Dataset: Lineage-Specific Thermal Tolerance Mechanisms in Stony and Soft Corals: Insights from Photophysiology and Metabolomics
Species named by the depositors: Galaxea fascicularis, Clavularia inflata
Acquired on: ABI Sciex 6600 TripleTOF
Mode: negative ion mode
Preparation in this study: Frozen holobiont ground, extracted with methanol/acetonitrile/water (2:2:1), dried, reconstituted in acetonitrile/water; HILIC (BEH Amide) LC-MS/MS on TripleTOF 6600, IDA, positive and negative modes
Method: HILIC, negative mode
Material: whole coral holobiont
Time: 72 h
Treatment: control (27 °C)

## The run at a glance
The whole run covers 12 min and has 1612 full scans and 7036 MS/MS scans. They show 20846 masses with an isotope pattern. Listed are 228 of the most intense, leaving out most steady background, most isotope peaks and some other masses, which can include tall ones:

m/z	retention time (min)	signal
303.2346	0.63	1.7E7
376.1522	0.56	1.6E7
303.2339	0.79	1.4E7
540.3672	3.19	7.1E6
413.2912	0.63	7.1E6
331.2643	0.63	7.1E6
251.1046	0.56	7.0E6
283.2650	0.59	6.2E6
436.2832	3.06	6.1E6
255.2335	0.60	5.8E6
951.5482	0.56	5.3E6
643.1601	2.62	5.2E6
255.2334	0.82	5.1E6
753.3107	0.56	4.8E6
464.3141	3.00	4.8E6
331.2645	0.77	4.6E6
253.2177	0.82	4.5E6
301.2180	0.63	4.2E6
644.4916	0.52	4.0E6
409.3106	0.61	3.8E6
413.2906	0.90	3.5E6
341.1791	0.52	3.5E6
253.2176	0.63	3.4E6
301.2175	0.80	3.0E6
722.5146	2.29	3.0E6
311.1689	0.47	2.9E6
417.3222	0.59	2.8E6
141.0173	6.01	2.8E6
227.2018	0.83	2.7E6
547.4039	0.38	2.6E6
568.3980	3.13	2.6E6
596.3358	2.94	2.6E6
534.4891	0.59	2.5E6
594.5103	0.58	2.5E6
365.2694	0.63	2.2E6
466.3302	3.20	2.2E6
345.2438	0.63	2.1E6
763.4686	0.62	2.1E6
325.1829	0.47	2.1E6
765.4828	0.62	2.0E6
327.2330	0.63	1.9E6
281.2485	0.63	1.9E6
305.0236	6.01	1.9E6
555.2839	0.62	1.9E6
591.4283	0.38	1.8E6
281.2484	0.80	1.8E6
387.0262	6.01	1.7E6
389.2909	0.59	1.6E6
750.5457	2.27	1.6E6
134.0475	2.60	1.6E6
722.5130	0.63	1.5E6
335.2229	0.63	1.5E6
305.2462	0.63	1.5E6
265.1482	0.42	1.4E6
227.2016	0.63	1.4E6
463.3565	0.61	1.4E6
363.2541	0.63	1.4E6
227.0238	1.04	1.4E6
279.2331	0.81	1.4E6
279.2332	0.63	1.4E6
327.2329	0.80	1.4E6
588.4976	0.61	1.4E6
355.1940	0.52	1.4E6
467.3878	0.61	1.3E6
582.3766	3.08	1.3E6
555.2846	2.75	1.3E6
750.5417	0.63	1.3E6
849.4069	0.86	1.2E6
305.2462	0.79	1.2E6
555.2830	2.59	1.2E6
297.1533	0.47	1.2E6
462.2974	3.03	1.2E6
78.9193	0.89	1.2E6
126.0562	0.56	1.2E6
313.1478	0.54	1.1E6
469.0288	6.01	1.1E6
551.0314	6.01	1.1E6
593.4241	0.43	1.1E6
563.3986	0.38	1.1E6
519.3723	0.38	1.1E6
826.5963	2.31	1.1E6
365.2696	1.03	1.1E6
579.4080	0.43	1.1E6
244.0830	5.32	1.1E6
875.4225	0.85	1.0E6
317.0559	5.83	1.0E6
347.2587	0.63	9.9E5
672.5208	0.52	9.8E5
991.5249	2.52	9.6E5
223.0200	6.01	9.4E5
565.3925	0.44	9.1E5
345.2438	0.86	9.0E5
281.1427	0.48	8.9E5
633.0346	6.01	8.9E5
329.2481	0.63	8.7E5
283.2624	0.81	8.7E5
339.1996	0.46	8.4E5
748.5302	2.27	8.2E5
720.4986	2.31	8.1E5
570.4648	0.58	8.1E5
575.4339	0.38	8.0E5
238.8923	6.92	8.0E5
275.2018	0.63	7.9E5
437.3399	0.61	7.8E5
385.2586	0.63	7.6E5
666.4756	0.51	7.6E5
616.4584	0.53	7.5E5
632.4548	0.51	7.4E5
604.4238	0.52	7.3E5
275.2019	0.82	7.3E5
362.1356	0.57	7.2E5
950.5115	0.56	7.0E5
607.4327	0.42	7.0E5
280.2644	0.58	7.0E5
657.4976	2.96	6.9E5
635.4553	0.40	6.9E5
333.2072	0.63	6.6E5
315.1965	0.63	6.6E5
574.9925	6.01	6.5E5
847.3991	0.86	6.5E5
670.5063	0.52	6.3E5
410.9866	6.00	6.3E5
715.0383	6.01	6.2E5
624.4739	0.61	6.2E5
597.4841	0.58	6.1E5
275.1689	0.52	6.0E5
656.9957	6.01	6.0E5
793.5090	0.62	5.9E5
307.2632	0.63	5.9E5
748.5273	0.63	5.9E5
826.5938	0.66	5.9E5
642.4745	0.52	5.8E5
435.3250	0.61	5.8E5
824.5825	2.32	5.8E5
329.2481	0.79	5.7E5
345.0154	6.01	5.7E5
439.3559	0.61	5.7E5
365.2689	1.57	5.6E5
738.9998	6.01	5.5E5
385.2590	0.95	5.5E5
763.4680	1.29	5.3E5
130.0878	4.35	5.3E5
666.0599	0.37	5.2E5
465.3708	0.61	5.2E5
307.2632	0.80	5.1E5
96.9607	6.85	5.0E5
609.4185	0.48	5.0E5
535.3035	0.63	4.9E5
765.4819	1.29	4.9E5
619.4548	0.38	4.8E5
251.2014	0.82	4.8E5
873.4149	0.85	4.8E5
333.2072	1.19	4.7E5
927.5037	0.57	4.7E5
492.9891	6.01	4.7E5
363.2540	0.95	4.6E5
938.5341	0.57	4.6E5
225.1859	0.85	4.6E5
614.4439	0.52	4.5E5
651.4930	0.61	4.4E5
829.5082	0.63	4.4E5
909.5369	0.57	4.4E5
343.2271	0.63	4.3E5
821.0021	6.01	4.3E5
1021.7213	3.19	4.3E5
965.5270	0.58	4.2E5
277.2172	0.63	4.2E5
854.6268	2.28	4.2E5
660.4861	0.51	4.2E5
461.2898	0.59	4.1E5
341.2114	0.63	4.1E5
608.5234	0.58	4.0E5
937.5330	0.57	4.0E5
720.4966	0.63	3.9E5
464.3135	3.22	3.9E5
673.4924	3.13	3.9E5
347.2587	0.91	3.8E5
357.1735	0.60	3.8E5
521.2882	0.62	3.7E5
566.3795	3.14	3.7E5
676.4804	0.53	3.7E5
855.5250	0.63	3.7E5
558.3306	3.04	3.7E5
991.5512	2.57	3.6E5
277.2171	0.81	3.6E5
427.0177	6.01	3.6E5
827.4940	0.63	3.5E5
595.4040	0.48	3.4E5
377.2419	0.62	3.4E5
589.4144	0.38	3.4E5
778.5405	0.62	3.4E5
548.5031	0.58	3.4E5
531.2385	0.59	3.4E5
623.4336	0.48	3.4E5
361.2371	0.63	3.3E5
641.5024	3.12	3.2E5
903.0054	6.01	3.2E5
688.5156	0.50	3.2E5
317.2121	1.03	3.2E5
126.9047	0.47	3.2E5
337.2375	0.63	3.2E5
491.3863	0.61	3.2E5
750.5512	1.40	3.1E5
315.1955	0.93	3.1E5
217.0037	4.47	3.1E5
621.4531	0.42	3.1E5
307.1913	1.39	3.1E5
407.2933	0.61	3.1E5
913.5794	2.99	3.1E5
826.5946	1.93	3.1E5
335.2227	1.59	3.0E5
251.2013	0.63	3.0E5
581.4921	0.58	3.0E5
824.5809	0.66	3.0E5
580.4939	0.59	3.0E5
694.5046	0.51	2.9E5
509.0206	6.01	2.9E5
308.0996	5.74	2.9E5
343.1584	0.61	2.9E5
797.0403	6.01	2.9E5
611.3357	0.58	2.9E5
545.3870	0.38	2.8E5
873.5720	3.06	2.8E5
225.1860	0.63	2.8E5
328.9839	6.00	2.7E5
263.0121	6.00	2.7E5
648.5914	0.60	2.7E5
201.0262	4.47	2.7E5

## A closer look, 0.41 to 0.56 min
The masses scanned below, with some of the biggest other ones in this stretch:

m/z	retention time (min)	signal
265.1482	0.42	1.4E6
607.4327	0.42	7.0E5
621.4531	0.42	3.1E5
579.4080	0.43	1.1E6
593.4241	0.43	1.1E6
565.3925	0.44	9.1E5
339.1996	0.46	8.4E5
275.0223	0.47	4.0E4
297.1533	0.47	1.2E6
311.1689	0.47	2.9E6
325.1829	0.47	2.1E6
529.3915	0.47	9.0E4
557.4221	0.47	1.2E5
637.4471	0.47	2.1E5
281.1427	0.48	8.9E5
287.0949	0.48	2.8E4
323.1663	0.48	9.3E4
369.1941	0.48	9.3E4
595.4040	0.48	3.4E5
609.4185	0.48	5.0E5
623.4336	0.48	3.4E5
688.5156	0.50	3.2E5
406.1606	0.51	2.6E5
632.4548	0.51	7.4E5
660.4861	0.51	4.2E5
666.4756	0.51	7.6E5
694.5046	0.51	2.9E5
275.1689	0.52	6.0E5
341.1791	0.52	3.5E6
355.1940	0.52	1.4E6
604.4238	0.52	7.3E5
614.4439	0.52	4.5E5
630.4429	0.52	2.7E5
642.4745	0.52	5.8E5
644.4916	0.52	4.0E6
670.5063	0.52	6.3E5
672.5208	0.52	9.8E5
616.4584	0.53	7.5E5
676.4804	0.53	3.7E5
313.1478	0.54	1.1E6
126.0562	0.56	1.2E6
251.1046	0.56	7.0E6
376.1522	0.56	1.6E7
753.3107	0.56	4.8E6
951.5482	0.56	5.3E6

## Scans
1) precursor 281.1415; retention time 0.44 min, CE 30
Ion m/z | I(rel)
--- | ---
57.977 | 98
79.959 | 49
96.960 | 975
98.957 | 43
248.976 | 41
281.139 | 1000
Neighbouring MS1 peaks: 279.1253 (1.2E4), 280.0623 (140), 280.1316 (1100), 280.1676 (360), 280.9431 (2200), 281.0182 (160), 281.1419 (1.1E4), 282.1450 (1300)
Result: Candidate ion formulas, none certain: C12H25O5S- 0.32.

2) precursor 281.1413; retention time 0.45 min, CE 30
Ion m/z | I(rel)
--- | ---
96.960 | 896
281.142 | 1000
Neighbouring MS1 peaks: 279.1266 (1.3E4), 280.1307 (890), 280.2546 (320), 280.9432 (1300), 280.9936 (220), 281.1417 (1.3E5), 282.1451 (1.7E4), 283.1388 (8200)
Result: Likely formula C12H26O5S ([M-H]-, ion C12H25O5S-). Class: Organic sulfuric acids and derivatives.
Chance of each structure for C12H26O5S [M-H]-:
- 12-hydroxydodecyl hydrogen sulfate, O=S(=O)(O)OCCCCCCCCCCCCO 12%
- 2-hydroxydodecyl hydrogen sulfate, CCCCCCCCCCC(O)COS(=O)(=O)O 6%
- none of these 82%
Fragment ions:
- 96.960 HO4S-
- 281.142 C12H25O5S- (precursor)

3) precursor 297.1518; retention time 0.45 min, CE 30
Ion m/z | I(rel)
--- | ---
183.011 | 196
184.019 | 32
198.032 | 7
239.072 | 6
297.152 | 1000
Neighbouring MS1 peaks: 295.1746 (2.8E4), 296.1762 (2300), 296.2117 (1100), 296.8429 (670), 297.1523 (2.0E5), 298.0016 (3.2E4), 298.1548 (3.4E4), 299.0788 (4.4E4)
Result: Ion formula C16H25O3S-; adduct and structure open. A better scan would help confirm this.

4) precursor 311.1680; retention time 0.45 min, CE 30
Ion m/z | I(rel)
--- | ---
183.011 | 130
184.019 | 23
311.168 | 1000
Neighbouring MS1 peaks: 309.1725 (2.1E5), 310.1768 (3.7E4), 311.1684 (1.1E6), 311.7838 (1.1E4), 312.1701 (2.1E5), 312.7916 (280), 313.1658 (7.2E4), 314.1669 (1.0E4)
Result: Likely formula C17H28O3S ([M-H]-, ion C17H27O3S-). Class: Benzene and substituted derivatives.
Chance of each structure for C17H28O3S [M-H]-:
- 4-undecan-2-ylbenzenesulfonic acid, CCCCCCCCCC(C)c1ccc(S(=O)(=O)O)cc1 14%
- 4-undecan-3-ylbenzenesulfonic acid, CCCCCCCCC(CC)c1ccc(S(=O)(=O)O)cc1 5%
- C11-LAS, CCCCCCC(CCCC)c1ccc(S(=O)(=O)O)cc1 4%
- none of these 77%
Fragment ions:
- 183.011 C8H7O3S-
- 311.168 C17H27O3S- (precursor)

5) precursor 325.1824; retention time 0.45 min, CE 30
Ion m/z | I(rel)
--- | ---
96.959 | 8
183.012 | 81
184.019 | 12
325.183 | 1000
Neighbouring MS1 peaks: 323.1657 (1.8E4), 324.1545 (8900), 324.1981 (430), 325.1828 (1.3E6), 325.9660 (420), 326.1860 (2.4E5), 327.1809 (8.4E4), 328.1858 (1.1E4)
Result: Likely formula C18H30O3S ([M-H]-, ion C18H29O3S-). Class: Benzene and substituted derivatives. A better scan would help confirm this.
Chance of each structure for C18H30O3S [M-H]-:
- 4-dodecan-3-ylbenzenesulfonic acid, CCCCCCCCCC(CC)c1ccc(S(=O)(=O)O)cc1 16%
- 4-dodecan-6-ylbenzenesulfonic acid, CCCCCCC(CCCCC)c1ccc(S(=O)(=O)O)cc1 11%
- 4-dodecan-2-ylbenzenesulfonic acid, CCCCCCCCCCC(C)c1ccc(S(=O)(=O)O)cc1 6%
- Dodecylbenzenesulfonic acid, CCCCCCCCCCCCc1ccc(S(=O)(=O)O)cc1 5%
- none of these 62%
Fragment ions:
- 183.012 C8H7O3S-
- 184.019 C8H8O3S-•
- 325.183 C18H29O3S- (precursor)

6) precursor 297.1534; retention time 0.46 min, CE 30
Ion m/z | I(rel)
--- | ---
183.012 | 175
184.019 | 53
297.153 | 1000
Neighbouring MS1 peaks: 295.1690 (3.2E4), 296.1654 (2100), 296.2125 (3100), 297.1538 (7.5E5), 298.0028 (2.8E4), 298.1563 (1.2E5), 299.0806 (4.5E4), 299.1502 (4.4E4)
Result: Likely formula C16H26O3S ([M-H]-, ion C16H25O3S-). Class: Benzene and substituted derivatives.
Chance of each structure for C16H26O3S [M-H]-:
- 4-decan-2-ylbenzenesulfonic acid, CCCCCCCCC(C)c1ccc(S(=O)(=O)O)cc1 18%
- 4-decan-3-ylbenzenesulfonic acid, CCCCCCCC(CC)c1ccc(S(=O)(=O)O)cc1 7%
- C10-LAS, CCCCCCC(CCC)c1ccc(S(=O)(=O)O)cc1 5%
- 4-decan-5-ylbenzenesulfonic acid, CCCCCC(CCCC)c1ccc(S(=O)(=O)O)cc1 3%
- none of these 67%
Fragment ions:
- 183.012 C8H7O3S-
- 184.019 C8H8O3S-•
- 297.153 C16H25O3S- (precursor)

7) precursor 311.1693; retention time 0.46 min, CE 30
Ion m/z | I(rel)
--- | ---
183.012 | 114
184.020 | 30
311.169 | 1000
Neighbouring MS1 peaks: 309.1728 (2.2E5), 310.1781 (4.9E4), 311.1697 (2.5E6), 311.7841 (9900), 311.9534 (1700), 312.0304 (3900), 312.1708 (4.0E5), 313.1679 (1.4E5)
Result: [M-H]- of C17H28O3S; a weak lead is 4-undecan-2-ylbenzenesulfonic acid, CCCCCCCCCC(C)c1ccc(S(=O)(=O)O)cc1 or something close to it. Class: Benzene and substituted derivatives.
Chance of each structure for C17H28O3S [M-H]-:
- 4-undecan-2-ylbenzenesulfonic acid, CCCCCCCCCC(C)c1ccc(S(=O)(=O)O)cc1 16%
- 4-undecan-3-ylbenzenesulfonic acid, CCCCCCCCC(CC)c1ccc(S(=O)(=O)O)cc1 5%
- C11-LAS, CCCCCCC(CCCC)c1ccc(S(=O)(=O)O)cc1 4%
- none of these 75%
Fragment ions:
- 183.012 C8H7O3S-
- 184.020 C8H8O3S-•
- 311.169 C17H27O3S- (precursor)

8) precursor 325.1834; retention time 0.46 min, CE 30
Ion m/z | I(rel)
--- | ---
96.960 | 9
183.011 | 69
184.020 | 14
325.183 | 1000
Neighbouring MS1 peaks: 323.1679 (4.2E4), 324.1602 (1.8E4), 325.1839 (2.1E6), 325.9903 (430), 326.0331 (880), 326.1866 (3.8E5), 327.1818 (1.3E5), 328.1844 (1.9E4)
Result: [M-H]- of C18H30O3S; a weak lead is Dodecylbenzenesulfonic acid, CCCCCCCCCCCCc1ccc(S(=O)(=O)O)cc1 or something close to it. Class: Benzene and substituted derivatives.
Chance of each structure for C18H30O3S [M-H]-:
- Dodecylbenzenesulfonic acid, CCCCCCCCCCCCc1ccc(S(=O)(=O)O)cc1 48%
- 4-dodecan-3-ylbenzenesulfonic acid, CCCCCCCCCC(CC)c1ccc(S(=O)(=O)O)cc1 3%
- none of these 49%
Fragment ions:
- 183.011 C8H7O3S-
- 184.020 C8H8O3S-•
- 325.183 C18H29O3S- (precursor)

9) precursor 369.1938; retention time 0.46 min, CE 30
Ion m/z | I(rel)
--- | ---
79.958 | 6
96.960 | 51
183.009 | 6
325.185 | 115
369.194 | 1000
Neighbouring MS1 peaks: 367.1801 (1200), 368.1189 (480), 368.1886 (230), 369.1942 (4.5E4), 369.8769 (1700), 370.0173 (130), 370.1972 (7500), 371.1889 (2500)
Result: Ion formula probably C16H33O7S-.

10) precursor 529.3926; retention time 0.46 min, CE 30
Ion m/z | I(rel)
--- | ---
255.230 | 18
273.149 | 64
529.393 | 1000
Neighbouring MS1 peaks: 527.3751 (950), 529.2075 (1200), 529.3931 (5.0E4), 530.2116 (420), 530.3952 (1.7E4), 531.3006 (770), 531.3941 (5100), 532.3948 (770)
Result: Ion formula C33H53O5-; adduct and structure open. A better scan would help confirm this.
Chance of each structure for C33H54O5 [M-H]-:
- CCCCCCCCCCCCCCCC(=O)OCC1C2=C(CCC1(C)CC(=O)C=C(C)C)C(O)=COC2 22%
- none of these 78%
Fragment ions:
- 273.149 C17H21O3-
- 529.393 C33H53O5- (precursor)

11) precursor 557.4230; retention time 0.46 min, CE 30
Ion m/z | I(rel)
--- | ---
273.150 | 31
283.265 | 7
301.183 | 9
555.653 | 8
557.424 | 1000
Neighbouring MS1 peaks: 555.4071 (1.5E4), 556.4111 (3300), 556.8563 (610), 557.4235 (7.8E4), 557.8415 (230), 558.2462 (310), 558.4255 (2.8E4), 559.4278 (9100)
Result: Ion formula probably C35H57O5-. This ion alone may not settle the call.
Fragment ions:
- 273.150 C17H21O3-
- 283.265 C18H35O2-
- 557.424 C35H57O5- (precursor)

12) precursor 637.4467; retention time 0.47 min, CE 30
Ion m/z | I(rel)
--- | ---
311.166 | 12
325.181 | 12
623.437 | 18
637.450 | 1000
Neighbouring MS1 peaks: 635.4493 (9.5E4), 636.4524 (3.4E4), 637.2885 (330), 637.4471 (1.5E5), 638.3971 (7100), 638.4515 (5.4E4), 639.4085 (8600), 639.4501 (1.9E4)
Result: Ion formula probably C37H63O8-. The selected precursor is its M+2 isotope peak.

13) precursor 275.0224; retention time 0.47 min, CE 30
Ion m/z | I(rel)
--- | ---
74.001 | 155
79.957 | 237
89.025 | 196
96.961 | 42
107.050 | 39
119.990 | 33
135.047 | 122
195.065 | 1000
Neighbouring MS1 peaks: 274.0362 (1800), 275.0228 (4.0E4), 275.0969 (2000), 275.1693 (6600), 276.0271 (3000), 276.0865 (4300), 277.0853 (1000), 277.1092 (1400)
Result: Likely formula C10H12O7S ([M-H]-, ion C10H11O7S-).
Chance of each structure for C10H12O7S [M-H]-:
- COC(=O)C(O)Cc1ccc(OS(=O)(=O)O)cc1 (in silico) 16%
- none of these 84%
Fragment ions:
- 89.025 C3H5O3-
- 96.961 HO4S-
- 195.065 C10H11O4-

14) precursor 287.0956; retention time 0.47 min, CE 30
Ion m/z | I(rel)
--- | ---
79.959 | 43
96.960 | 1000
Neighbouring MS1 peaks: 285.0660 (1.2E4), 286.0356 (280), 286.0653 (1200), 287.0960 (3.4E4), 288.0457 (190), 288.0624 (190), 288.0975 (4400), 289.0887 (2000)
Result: Likely formula C13H20O5S ([M-H]-, ion C13H19O5S-).
Fragment ions:
- 96.960 HO4S-

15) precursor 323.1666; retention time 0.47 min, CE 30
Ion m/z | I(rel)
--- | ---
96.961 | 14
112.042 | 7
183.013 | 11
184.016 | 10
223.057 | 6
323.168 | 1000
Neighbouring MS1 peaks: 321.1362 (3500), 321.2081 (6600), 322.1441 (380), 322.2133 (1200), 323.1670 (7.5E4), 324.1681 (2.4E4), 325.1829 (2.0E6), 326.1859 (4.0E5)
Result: Ion formula C18H27O3S-; adduct and structure open. This ion alone may not settle the call.

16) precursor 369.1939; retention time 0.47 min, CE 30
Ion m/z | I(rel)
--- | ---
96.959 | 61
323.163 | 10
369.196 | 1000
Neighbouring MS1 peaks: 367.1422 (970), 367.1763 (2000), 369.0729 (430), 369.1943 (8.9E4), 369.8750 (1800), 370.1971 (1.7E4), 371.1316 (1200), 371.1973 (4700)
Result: Ion formula probably C16H33O7S-. This ion alone may not settle the call.

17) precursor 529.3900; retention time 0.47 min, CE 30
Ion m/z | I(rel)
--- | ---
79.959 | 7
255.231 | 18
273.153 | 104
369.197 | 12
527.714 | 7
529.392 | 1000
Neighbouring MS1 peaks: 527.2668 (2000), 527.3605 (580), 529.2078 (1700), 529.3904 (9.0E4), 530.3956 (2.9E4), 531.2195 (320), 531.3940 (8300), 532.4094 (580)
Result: Ion formula C33H53O5-; adduct and structure open. A better scan would help confirm this.

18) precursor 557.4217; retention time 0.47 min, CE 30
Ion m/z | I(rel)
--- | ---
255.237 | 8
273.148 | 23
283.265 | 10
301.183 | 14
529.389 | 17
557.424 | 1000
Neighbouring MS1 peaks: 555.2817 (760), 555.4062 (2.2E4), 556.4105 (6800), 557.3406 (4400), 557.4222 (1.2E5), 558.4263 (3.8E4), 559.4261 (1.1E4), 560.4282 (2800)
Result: Ion formula probably C35H57O5-. This ion alone may not settle the call.
Fragment ions:
- 273.148 C17H21O3-
- 283.265 C18H35O2-
- 529.389 C33H53O5-
- 557.424 C35H57O5- (precursor)

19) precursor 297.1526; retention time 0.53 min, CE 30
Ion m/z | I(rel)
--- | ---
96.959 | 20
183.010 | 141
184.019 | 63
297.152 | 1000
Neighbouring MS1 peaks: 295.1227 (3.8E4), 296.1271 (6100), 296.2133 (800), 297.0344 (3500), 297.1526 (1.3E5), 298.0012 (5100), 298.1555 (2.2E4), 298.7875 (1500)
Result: Ion formula C16H25O3S-; adduct and structure open. A better scan would help confirm this.

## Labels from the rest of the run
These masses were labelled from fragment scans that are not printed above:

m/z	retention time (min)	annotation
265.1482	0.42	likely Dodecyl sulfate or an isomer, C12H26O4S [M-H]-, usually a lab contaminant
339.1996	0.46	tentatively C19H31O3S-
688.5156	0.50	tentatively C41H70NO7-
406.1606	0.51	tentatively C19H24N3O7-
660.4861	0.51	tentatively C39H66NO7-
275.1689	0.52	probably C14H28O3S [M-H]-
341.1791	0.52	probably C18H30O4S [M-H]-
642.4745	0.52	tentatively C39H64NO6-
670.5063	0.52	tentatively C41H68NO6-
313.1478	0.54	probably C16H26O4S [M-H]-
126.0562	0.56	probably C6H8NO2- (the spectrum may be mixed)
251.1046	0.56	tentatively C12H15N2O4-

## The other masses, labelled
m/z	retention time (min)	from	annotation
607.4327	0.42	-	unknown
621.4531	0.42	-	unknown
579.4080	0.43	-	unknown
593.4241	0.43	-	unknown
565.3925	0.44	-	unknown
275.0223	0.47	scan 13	probably C10H12O7S [M-H]-
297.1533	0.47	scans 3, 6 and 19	probably C16H26O3S [M-H]-
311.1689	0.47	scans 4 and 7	tentatively 4-undecan-2-ylbenzenesulfonic acid or an isomer, C17H28O3S [M-H]-, usually a lab contaminant
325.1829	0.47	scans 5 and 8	tentatively Dodecylbenzenesulfonic acid or an isomer, C18H30O3S [M-H]-, usually a lab contaminant
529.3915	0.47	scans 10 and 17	probably C33H53O5-
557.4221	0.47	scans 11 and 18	tentatively C35H57O5-
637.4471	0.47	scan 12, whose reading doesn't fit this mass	unknown
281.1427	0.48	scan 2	probably C12H26O5S [M-H]-
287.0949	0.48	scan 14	probably C13H20O5S [M-H]-
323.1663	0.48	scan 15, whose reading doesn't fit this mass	unknown
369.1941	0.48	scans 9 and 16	tentatively C16H33O7S-
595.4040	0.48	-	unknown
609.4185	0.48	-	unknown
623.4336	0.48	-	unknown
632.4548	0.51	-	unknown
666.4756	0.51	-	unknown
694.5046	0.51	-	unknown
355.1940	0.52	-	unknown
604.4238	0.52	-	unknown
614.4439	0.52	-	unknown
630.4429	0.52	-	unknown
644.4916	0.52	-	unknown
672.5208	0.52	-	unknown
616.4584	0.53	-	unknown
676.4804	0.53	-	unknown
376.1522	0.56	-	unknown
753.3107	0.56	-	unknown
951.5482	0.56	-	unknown